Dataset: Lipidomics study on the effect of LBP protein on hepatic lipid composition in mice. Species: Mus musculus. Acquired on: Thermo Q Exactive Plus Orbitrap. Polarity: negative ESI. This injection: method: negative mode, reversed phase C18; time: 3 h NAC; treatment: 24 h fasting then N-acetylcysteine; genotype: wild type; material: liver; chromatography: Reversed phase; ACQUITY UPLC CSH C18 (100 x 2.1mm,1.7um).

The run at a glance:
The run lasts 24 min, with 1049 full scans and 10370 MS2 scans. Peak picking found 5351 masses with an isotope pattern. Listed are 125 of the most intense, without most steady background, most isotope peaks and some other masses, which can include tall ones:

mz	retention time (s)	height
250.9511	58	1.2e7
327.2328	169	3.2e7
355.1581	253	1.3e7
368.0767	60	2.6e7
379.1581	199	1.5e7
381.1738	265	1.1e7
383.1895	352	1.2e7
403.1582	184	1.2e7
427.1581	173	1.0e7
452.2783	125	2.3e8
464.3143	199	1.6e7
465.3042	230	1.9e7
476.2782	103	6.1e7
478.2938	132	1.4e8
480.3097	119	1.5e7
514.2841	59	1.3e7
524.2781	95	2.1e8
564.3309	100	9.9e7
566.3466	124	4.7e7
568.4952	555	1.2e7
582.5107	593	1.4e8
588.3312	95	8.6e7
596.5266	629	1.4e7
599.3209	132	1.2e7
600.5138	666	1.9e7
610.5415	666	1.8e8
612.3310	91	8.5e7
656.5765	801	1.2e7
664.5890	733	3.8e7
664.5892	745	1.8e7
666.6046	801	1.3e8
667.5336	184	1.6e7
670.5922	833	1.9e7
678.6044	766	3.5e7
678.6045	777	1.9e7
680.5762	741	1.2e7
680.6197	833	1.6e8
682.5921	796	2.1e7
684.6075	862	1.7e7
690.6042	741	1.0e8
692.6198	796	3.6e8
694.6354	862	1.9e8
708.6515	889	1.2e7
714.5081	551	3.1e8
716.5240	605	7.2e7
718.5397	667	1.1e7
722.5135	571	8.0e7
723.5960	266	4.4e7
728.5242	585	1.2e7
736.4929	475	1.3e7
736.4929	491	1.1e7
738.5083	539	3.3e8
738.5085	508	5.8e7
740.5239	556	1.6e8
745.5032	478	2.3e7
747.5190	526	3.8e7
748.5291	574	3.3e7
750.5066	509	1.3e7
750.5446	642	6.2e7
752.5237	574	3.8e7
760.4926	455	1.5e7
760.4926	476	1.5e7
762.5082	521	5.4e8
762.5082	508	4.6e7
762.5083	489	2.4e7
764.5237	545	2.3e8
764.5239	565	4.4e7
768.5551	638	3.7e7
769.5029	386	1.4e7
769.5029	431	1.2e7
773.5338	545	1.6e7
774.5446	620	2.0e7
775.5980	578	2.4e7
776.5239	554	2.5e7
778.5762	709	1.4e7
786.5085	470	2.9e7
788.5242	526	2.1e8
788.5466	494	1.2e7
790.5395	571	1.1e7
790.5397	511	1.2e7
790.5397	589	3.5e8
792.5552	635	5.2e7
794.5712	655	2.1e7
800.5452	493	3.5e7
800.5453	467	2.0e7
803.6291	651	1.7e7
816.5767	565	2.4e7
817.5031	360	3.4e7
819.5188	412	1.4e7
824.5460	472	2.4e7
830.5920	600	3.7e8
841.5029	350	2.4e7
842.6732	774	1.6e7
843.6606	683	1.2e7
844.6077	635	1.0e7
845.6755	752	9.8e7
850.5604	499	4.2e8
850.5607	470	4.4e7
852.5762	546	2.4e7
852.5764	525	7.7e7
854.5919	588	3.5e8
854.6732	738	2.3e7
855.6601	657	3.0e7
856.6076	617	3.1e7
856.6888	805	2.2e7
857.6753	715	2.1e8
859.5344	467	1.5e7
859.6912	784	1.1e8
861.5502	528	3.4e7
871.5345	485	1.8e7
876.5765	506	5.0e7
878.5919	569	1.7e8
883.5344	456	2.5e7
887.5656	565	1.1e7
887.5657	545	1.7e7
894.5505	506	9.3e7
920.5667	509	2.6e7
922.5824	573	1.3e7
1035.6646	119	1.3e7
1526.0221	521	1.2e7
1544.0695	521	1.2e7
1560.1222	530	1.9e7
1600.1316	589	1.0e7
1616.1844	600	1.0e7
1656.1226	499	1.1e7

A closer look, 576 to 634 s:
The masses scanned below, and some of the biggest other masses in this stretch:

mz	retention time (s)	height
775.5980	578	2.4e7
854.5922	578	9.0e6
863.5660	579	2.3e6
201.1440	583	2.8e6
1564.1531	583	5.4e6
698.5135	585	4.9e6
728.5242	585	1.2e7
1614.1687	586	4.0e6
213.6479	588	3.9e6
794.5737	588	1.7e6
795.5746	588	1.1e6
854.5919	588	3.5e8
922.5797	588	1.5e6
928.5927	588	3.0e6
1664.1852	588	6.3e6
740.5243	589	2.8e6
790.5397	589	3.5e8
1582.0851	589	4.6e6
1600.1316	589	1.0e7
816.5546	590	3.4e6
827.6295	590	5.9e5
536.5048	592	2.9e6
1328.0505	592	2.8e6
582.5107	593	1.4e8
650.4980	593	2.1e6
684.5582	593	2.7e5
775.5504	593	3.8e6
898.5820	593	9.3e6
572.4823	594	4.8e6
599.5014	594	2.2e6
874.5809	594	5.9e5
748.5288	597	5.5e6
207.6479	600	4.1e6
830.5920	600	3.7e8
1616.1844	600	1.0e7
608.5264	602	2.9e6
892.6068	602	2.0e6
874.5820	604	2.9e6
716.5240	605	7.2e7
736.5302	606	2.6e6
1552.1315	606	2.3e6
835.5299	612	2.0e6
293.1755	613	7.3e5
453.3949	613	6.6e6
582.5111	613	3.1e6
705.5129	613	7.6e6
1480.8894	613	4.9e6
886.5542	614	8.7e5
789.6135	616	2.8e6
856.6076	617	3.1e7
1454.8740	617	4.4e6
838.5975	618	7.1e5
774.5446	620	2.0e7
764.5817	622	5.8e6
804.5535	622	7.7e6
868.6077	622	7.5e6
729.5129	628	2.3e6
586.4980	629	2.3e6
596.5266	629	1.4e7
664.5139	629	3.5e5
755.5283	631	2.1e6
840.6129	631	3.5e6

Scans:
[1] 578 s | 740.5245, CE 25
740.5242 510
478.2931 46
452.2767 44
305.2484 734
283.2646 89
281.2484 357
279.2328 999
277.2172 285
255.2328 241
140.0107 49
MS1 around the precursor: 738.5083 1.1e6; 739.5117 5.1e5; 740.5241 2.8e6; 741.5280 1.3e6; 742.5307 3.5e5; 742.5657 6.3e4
Lipid: PE 36:3 (C41H76NO8P, [M-H]-).
Peak formulas, by exact mass:
  140.0107: C2H7NO4P-
  255.2328: C16H31O2-
  277.2172: C18H29O2-
  279.2328: C18H31O2-
  281.2484: C18H33O2-
  283.2646: C18H35O2-
  305.2484: C20H33O2-
  452.2767: C21H43NO7P-
  478.2931: C23H45NO7P-
  740.5242: C41H75NO8P- (precursor)

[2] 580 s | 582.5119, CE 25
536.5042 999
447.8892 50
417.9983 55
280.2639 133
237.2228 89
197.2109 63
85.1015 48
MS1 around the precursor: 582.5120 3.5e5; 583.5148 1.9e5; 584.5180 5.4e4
The ion is C35H68NO5-. Class: Sphingolipids.
Peak formulas, by exact mass:
  85.1015: C6H13-
  237.2228: C16H29O-
  280.2639: C18H34NO-
  536.5042: C34H66NO3- (loss of CH2O2)

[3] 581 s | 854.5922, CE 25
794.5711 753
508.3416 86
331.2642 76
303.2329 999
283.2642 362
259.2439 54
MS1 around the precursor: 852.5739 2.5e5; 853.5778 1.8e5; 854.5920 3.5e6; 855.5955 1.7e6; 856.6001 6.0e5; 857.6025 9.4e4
Lipid: PC 18:0_20:4 (C46H84NO8P, [M+HCOO]-).
Peak formulas, by exact mass:
  283.2642: C18H35O2-
  303.2329: C20H31O2-
  331.2642: C22H35O2-
  508.3416: C25H51NO7P-
  794.5711: C45H81NO8P- (loss of C2H4O2)

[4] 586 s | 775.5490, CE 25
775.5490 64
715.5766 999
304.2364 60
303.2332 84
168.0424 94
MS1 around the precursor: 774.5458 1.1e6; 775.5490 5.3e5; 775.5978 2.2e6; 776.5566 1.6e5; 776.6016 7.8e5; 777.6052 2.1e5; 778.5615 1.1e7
The ion is C42H80O10P-. This scan alone may not settle the call. The spectrum may be mixed.

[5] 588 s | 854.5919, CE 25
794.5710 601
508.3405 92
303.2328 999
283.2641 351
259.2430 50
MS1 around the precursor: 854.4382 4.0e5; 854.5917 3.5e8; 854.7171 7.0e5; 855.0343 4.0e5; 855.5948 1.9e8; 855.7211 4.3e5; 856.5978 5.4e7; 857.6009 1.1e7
PC 18:0_20:4, C46H84NO8P, [M+HCOO]-; phosphatidylcholine by its class-specific fragments.
Peak formulas, by exact mass:
  259.2430: C19H31-
  283.2641: C18H35O2-
  303.2328: C20H31O2-
  508.3405: C25H51NO7P-
  794.5710: C45H81NO8P- (loss of C2H4O2)

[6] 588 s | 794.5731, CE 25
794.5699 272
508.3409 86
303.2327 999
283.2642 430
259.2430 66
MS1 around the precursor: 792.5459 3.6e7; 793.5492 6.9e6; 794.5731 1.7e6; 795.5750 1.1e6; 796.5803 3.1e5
Elutes with scan 3, whose fragments include this mass, so it may be a piece formed before the scan. From this scan alone: The ion is C45H81NO8P-. Class: Glycerophospholipids.
Peak formulas, by exact mass:
  259.2430: C19H31-
  283.2642: C18H35O2-
  303.2327: C20H31O2-
  508.3409: C25H51NO7P-
  794.5699: C45H81NO8P- (precursor)

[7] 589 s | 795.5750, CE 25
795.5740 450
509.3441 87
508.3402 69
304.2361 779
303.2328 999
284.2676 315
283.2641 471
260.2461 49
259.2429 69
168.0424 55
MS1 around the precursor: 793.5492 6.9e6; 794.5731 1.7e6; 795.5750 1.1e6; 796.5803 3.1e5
[M-H]- of C45H82NO8P; a weak lead is PE-NMe2(18:3(9Z,12Z,15Z)/20:1(11Z)), CCC=CCC=CCC=CCCCCCCCC(=O)OCC(COP(=O)(O)OCCN(C)C)OC(=O)CCCCCCCCCC=CCCCCCCCC or something close to it. What was isolated is the M+1 isotope of that ion.

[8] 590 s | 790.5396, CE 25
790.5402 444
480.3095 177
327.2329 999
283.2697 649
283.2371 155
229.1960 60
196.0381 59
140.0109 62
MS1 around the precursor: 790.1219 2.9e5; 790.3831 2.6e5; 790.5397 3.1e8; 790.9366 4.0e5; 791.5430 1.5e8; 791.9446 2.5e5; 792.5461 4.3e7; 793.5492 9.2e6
C45H77NO8P-; most likely C45H78NO8P as [M-H]-. No structure assigned. Class: Glycerophospholipids.
Peak formulas, by exact mass:
  140.0109: C2H7NO4P-
  196.0381: C5H11NO5P-
  229.1960: C17H25-
  327.2329: C22H31O2-
  480.3095: C23H47NO7P-
  790.5402: C45H77NO8P- (precursor)

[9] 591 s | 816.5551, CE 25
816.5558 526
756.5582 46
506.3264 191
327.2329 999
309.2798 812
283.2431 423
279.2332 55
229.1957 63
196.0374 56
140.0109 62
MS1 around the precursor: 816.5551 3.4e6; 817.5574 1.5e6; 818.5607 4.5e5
PE 20:1_22:6, C47H80NO8P, [M-H]-; phosphatidylethanolamine by its class-specific fragments. Double-bond positions are not determined.
Peak formulas, by exact mass:
  140.0109: C2H7NO4P-
  196.0374: C5H11NO5P-
  229.1957: C17H25-
  279.2332: C18H31O2-
  283.2431: C21H31-
  309.2798: C20H37O2-
  327.2329: C22H31O2-
  506.3264: C32H44NO4-
  816.5558: C47H79NO8P- (precursor)

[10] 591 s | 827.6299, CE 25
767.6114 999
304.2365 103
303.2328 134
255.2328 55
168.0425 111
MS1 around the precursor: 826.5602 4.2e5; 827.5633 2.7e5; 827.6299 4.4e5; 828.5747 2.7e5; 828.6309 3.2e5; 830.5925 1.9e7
The ion is C46H88N2O8P-.

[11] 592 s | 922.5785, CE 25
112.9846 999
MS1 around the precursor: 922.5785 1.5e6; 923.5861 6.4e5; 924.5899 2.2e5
Appears at about the same time as scan 3, and together they fit one molecule, C46H84NO8P, as [M+HCOO]- there and [M+HCOO+HCOONa]- here. So this ion is probably C48H86NNaO12P-.
Peak formulas, by exact mass:
  112.9846: C2H2NaO4-

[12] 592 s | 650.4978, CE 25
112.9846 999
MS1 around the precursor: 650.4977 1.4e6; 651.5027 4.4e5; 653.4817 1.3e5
Elutes with scan 2, and together they fit one molecule, C34H67NO3, as [M+HCOO]- there and [M+HCOO+HCOONa]- here. Going by this scan only: Tentatively the lipid Cer 34:1;O2 (C34H67NO3, [M+CF3COO]-). This ion alone may not settle the call.
Peak formulas, by exact mass:
  112.9846: C2F3O2-

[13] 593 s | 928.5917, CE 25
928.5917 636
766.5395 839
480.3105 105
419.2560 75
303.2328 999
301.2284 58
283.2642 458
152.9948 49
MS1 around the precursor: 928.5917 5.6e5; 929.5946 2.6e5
[M-H]- of C49H88NO13P; a weak lead is CCCCCC=CCC=CCC=CCC=CCCCC(=O)OC(COC(=O)CCCCCCCCCCCCCCCCC)COP(=O)(O)OCCNCC1(O)OCC(O)C(O)C1O or something close to it. Class: Glycerophospholipids.
Peak formulas, by exact mass:
  152.9948: C3H6O5P-
  283.2642: C18H35O2-
  303.2328: C20H31O2-
  419.2560: C21H40O6P-
  766.5395: C43H77NO8P- (loss of C6H10O5)
  928.5917: C49H87NO13P- (precursor)

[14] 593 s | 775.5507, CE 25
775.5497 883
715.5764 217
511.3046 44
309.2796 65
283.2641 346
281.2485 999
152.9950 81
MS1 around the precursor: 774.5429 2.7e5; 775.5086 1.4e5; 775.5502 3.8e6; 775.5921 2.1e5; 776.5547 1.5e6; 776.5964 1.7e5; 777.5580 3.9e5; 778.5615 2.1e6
Lipid: PG 18:0_18:1 (C42H81O10P, [M-H]-).
Peak formulas, by exact mass:
  152.9950: C3H6O5P-
  281.2485: C18H33O2-
  283.2641: C18H35O2-
  309.2796: C20H37O2-
  511.3046: C24H48O9P-
  775.5497: C42H80O10P- (precursor)

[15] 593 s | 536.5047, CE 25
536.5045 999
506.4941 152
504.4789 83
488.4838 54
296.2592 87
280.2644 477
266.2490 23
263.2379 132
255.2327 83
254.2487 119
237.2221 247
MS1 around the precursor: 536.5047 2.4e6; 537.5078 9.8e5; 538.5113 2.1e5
Elutes with scan 12, and the two masses fit one molecule, C34H67NO3, as [M+CF3COO]- there and [M-H]- here. Lipid Cer 34:1;O2 (C34H67NO3, [M-H]-), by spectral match. Only the total of carbons and double bonds is known.
Peak formulas, by exact mass:
  237.2221: C16H29O-
  254.2487: C16H32NO-
  255.2327: C16H31O2-
  263.2379: C18H31O-
  280.2644: C18H34NO-
  296.2592: C18H34NO2-
  488.4838: C33H62NO- (loss of CH4O2)
  504.4789: C33H62NO2- (loss of CH4O)
  506.4941: C33H64NO2- (loss of CH2O)
  536.5045: C34H66NO3- (precursor)

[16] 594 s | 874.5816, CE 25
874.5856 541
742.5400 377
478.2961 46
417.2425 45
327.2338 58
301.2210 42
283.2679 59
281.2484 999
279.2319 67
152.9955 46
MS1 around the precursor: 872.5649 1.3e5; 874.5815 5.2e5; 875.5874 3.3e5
The ion is C46H85NO12P-. This scan alone may not settle the call.
Peak formulas, by exact mass:
  152.9955: C3H6O5P-
  279.2319: C18H31O2-
  281.2484: C18H33O2-
  417.2425: C28H33O3-
  478.2961: C30H40NO4-
  742.5400: C41H77NO8P- (loss of C5H8O4)
  874.5856: C46H85NO12P- (precursor)

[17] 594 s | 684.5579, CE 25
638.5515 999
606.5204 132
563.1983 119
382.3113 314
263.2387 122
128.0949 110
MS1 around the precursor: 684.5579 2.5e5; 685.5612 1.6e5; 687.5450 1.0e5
The ion is C43H74NO5-.
Peak formulas, by exact mass:
  263.2387: C18H31O-
  382.3113: C26H40NO-
  638.5515: C42H72NO3- (loss of CH2O2)

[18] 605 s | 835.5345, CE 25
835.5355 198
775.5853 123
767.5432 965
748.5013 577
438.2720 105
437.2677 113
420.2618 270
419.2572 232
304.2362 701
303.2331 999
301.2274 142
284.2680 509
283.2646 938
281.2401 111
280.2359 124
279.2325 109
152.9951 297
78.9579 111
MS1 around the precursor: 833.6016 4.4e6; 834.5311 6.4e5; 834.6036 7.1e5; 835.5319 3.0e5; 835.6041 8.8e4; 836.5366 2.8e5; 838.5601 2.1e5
Best ion formula, uncertain: C46H77NO10P-. What was isolated is the M+1 isotope of that ion.

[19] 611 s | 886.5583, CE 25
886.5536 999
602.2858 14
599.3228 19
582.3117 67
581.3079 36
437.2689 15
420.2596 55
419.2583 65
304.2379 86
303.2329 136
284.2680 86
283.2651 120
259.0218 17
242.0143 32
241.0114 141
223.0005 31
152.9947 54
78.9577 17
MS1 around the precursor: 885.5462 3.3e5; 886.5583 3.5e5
Probably PE 42:6, C47H82NO8P, as [M-H+HCOONa]-. This ion alone may not settle the call.
Peak formulas, by exact mass:
  303.2329: C20H31O2-
  419.2583: C28H35O3-
  437.2689: C28H37O4-
  602.2858: C30H46NNaO8P-
  886.5536: C48H82NNaO10P- (precursor)

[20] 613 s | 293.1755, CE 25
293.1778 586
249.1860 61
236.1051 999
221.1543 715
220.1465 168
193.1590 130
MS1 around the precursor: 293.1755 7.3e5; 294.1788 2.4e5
Tentative formulas, best first: C17H25O4-, score 0.82. Under C17H25O4-: peaks explained: 249.1860 C16H25O2-, 221.1543 C14H21O2-, 193.1590 C13H21O-.

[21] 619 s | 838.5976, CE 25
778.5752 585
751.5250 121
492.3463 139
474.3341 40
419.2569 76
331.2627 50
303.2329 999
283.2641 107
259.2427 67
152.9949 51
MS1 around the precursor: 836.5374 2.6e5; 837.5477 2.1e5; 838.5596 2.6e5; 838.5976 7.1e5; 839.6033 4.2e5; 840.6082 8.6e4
C47H85NO9P-; most likely C46H84NO7P as [M+HCOO]-. No structure assigned. Class: Glycerophospholipids.
Peak formulas, by exact mass:
  152.9949: C3H6O5P-
  259.2427: C19H31-
  283.2641: C18H35O2-
  303.2329: C20H31O2-
  419.2569: C21H40O6P-
  474.3341: C25H49NO5P-
  492.3463: C25H51NO6P-
  778.5752: C45H81NO7P- (loss of C2H4O2)

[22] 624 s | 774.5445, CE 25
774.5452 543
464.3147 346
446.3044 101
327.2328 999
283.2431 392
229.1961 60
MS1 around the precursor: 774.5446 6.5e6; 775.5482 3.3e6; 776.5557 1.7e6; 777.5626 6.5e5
Tentatively the lipid PE O-40:7 (C45H78NO7P, [M-H]-).
Peak formulas, by exact mass:
  229.1961: C17H25-
  283.2431: C21H31-
  327.2328: C22H31O2-
  446.3044: C23H45NO5P-
  464.3147: C23H47NO6P-
  774.5452: C45H77NO7P- (precursor)

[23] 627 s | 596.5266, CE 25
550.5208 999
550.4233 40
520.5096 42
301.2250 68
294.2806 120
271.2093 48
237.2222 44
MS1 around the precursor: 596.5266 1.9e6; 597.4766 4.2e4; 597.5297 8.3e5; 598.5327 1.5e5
Level 3: C35H69NO3 | [M+HCOO]- | Cer 35:1;O2 or isomer.
Peak formulas, by exact mass:
  237.2222: C16H29O-
  294.2806: C19H36NO-
  550.5208: C35H68NO3- (loss of CH2O2)

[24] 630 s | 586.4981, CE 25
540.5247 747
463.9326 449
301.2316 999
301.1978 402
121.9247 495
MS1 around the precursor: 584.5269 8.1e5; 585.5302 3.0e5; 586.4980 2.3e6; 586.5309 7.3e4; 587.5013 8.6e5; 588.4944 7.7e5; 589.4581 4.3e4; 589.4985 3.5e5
Comes out with scan 23, and the two masses fit one molecule, C35H69NO3, as [M+HCOO]- there and [M+Cl]- here. The ion is then C35H69ClNO3-.

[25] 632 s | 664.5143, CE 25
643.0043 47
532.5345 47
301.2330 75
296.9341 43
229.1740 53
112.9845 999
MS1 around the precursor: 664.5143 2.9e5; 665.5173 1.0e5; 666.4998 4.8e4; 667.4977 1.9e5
Appears at about the same time as scan 23, and together they fit one molecule, C35H69NO3, as [M+HCOO]- there and [M+HCOO+HCOONa]- here. Going by this scan only: Reads as inorganic or metal-containing ion.

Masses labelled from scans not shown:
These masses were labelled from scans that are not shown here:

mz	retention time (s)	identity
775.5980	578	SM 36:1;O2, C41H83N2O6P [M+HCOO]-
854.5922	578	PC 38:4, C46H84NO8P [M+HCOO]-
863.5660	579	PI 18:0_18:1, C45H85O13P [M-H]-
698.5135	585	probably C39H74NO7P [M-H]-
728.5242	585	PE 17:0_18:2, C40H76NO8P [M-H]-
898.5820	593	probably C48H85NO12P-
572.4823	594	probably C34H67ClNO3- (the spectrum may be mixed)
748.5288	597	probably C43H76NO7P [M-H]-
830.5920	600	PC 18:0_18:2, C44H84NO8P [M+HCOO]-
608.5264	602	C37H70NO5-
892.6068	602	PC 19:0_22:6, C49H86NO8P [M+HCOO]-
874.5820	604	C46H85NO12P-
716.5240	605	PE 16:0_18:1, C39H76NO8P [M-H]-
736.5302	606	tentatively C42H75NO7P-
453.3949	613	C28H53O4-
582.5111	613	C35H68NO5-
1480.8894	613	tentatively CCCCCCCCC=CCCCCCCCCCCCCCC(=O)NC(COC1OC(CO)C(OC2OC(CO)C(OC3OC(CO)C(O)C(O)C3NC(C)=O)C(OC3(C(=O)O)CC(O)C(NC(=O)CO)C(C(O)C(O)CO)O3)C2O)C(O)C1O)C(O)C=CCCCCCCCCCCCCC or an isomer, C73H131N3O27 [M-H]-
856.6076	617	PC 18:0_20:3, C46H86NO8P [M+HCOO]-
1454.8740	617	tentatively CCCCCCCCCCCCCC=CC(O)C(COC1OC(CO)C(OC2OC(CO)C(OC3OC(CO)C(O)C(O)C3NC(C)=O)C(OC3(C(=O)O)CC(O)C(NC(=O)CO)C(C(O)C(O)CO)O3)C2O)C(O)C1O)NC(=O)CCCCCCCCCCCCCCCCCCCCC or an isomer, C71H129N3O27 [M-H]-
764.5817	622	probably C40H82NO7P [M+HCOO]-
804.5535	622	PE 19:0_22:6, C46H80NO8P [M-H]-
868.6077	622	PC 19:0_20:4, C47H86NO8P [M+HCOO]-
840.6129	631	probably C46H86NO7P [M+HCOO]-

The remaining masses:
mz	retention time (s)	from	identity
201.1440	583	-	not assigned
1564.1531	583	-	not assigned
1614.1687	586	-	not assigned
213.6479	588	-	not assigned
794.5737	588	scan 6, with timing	C45H81NO8P-, probably an in-source fragment of the molecule that gives 854.5919 (PC 18:0_20:4)
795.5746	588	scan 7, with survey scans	probably an isotope peak of 794.5737
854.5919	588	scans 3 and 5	PC 18:0_20:4, C46H84NO8P [M+HCOO]-
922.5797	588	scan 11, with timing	probably [M+HCOO+HCOONa]- of the molecule that gives 854.5919 (PC 18:0_20:4)
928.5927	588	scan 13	tentatively CCCCCC=CCC=CCC=CCC=CCCCC(=O)OC(COC(=O)CCCCCCCCCCCCCCCCC)COP(=O)(O)OCCNCC1(O)OCC(O)C(O)C1O or an isomer, C49H88NO13P [M-H]-
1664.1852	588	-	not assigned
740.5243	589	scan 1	PE 36:3, C41H76NO8P [M-H]-
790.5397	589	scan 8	probably C45H78NO8P [M-H]-
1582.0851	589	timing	probably [2M-H]- of the molecule that gives 790.5397 (C45H78NO8P)
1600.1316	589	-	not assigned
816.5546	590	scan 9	PE 20:1_22:6, C47H80NO8P [M-H]-
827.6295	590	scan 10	probably C46H88N2O8P-
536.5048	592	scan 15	putatively Cer 34:1;O2, C34H67NO3 [M-H]-
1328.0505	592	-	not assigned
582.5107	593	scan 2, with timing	probably [M+HCOO]- of the molecule that gives 536.5048 (putatively Cer 34:1;O2)
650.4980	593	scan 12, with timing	probably [M+CF3COO]- of the molecule that gives 536.5048 (putatively Cer 34:1;O2)
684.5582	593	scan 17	C43H74NO5-
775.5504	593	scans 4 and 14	PG 18:0_18:1 or its isomer BMP, C42H81O10P [M-H]-
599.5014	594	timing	probably [M+NO3]- of the molecule that gives 572.4823 (C34H67NO3)
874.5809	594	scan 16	probably C46H85NO12P-
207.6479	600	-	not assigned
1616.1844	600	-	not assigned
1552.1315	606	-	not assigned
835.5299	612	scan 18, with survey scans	probably an isotope peak of 834.5282
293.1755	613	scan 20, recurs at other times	not assigned (perhaps background, or a peak's tail)
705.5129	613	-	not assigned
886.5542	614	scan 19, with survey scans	probably an isotope peak of 885.5490, and not the ion that its scan alone suggests
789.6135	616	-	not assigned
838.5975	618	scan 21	probably C46H84NO7P [M+HCOO]-
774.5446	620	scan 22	tentatively PE O-40:7, C45H78NO7P [M-H]-
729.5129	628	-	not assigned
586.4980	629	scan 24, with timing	probably [M+Cl]- of the molecule that gives 596.5266 (tentatively Cer 35:1;O2 or an isomer)
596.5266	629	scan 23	tentatively Cer 35:1;O2 or an isomer, C35H69NO3 [M+HCOO]-
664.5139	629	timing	probably [M+HCOO+HCOONa]- of the molecule that gives 596.5266 (tentatively Cer 35:1;O2 or an isomer)
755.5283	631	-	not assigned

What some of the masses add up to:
- At 588 s, 3 masses probably come from one molecule, PC 18:0_20:4 (C46H84NO8P): 854.5919 [M+HCOO]-, 922.5797 [M+HCOO+HCOONa]- and 794.5737 fragment.
- At 589 s, 2 masses probably come from one molecule, C45H78NO8P: 790.5397 [M-H]- and 1582.0851 [2M-H]-.
- At 592 s, 3 masses probably come from one molecule, putatively Cer 34:1;O2 (C34H67NO3): 536.5048 [M-H]-, 582.5107 [M+HCOO]- and 650.4980 [M+CF3COO]-.
- At 594 s, 2 masses probably come from one molecule, C34H67NO3: 572.4823 [M+Cl]- and 599.5014 [M+NO3]-.
- At 629 s, 3 masses probably come from one molecule, tentatively Cer 35:1;O2 or an isomer (C35H69NO3): 596.5266 [M+HCOO]-, 586.4980 [M+Cl]- and 664.5139 [M+HCOO+HCOONa]-.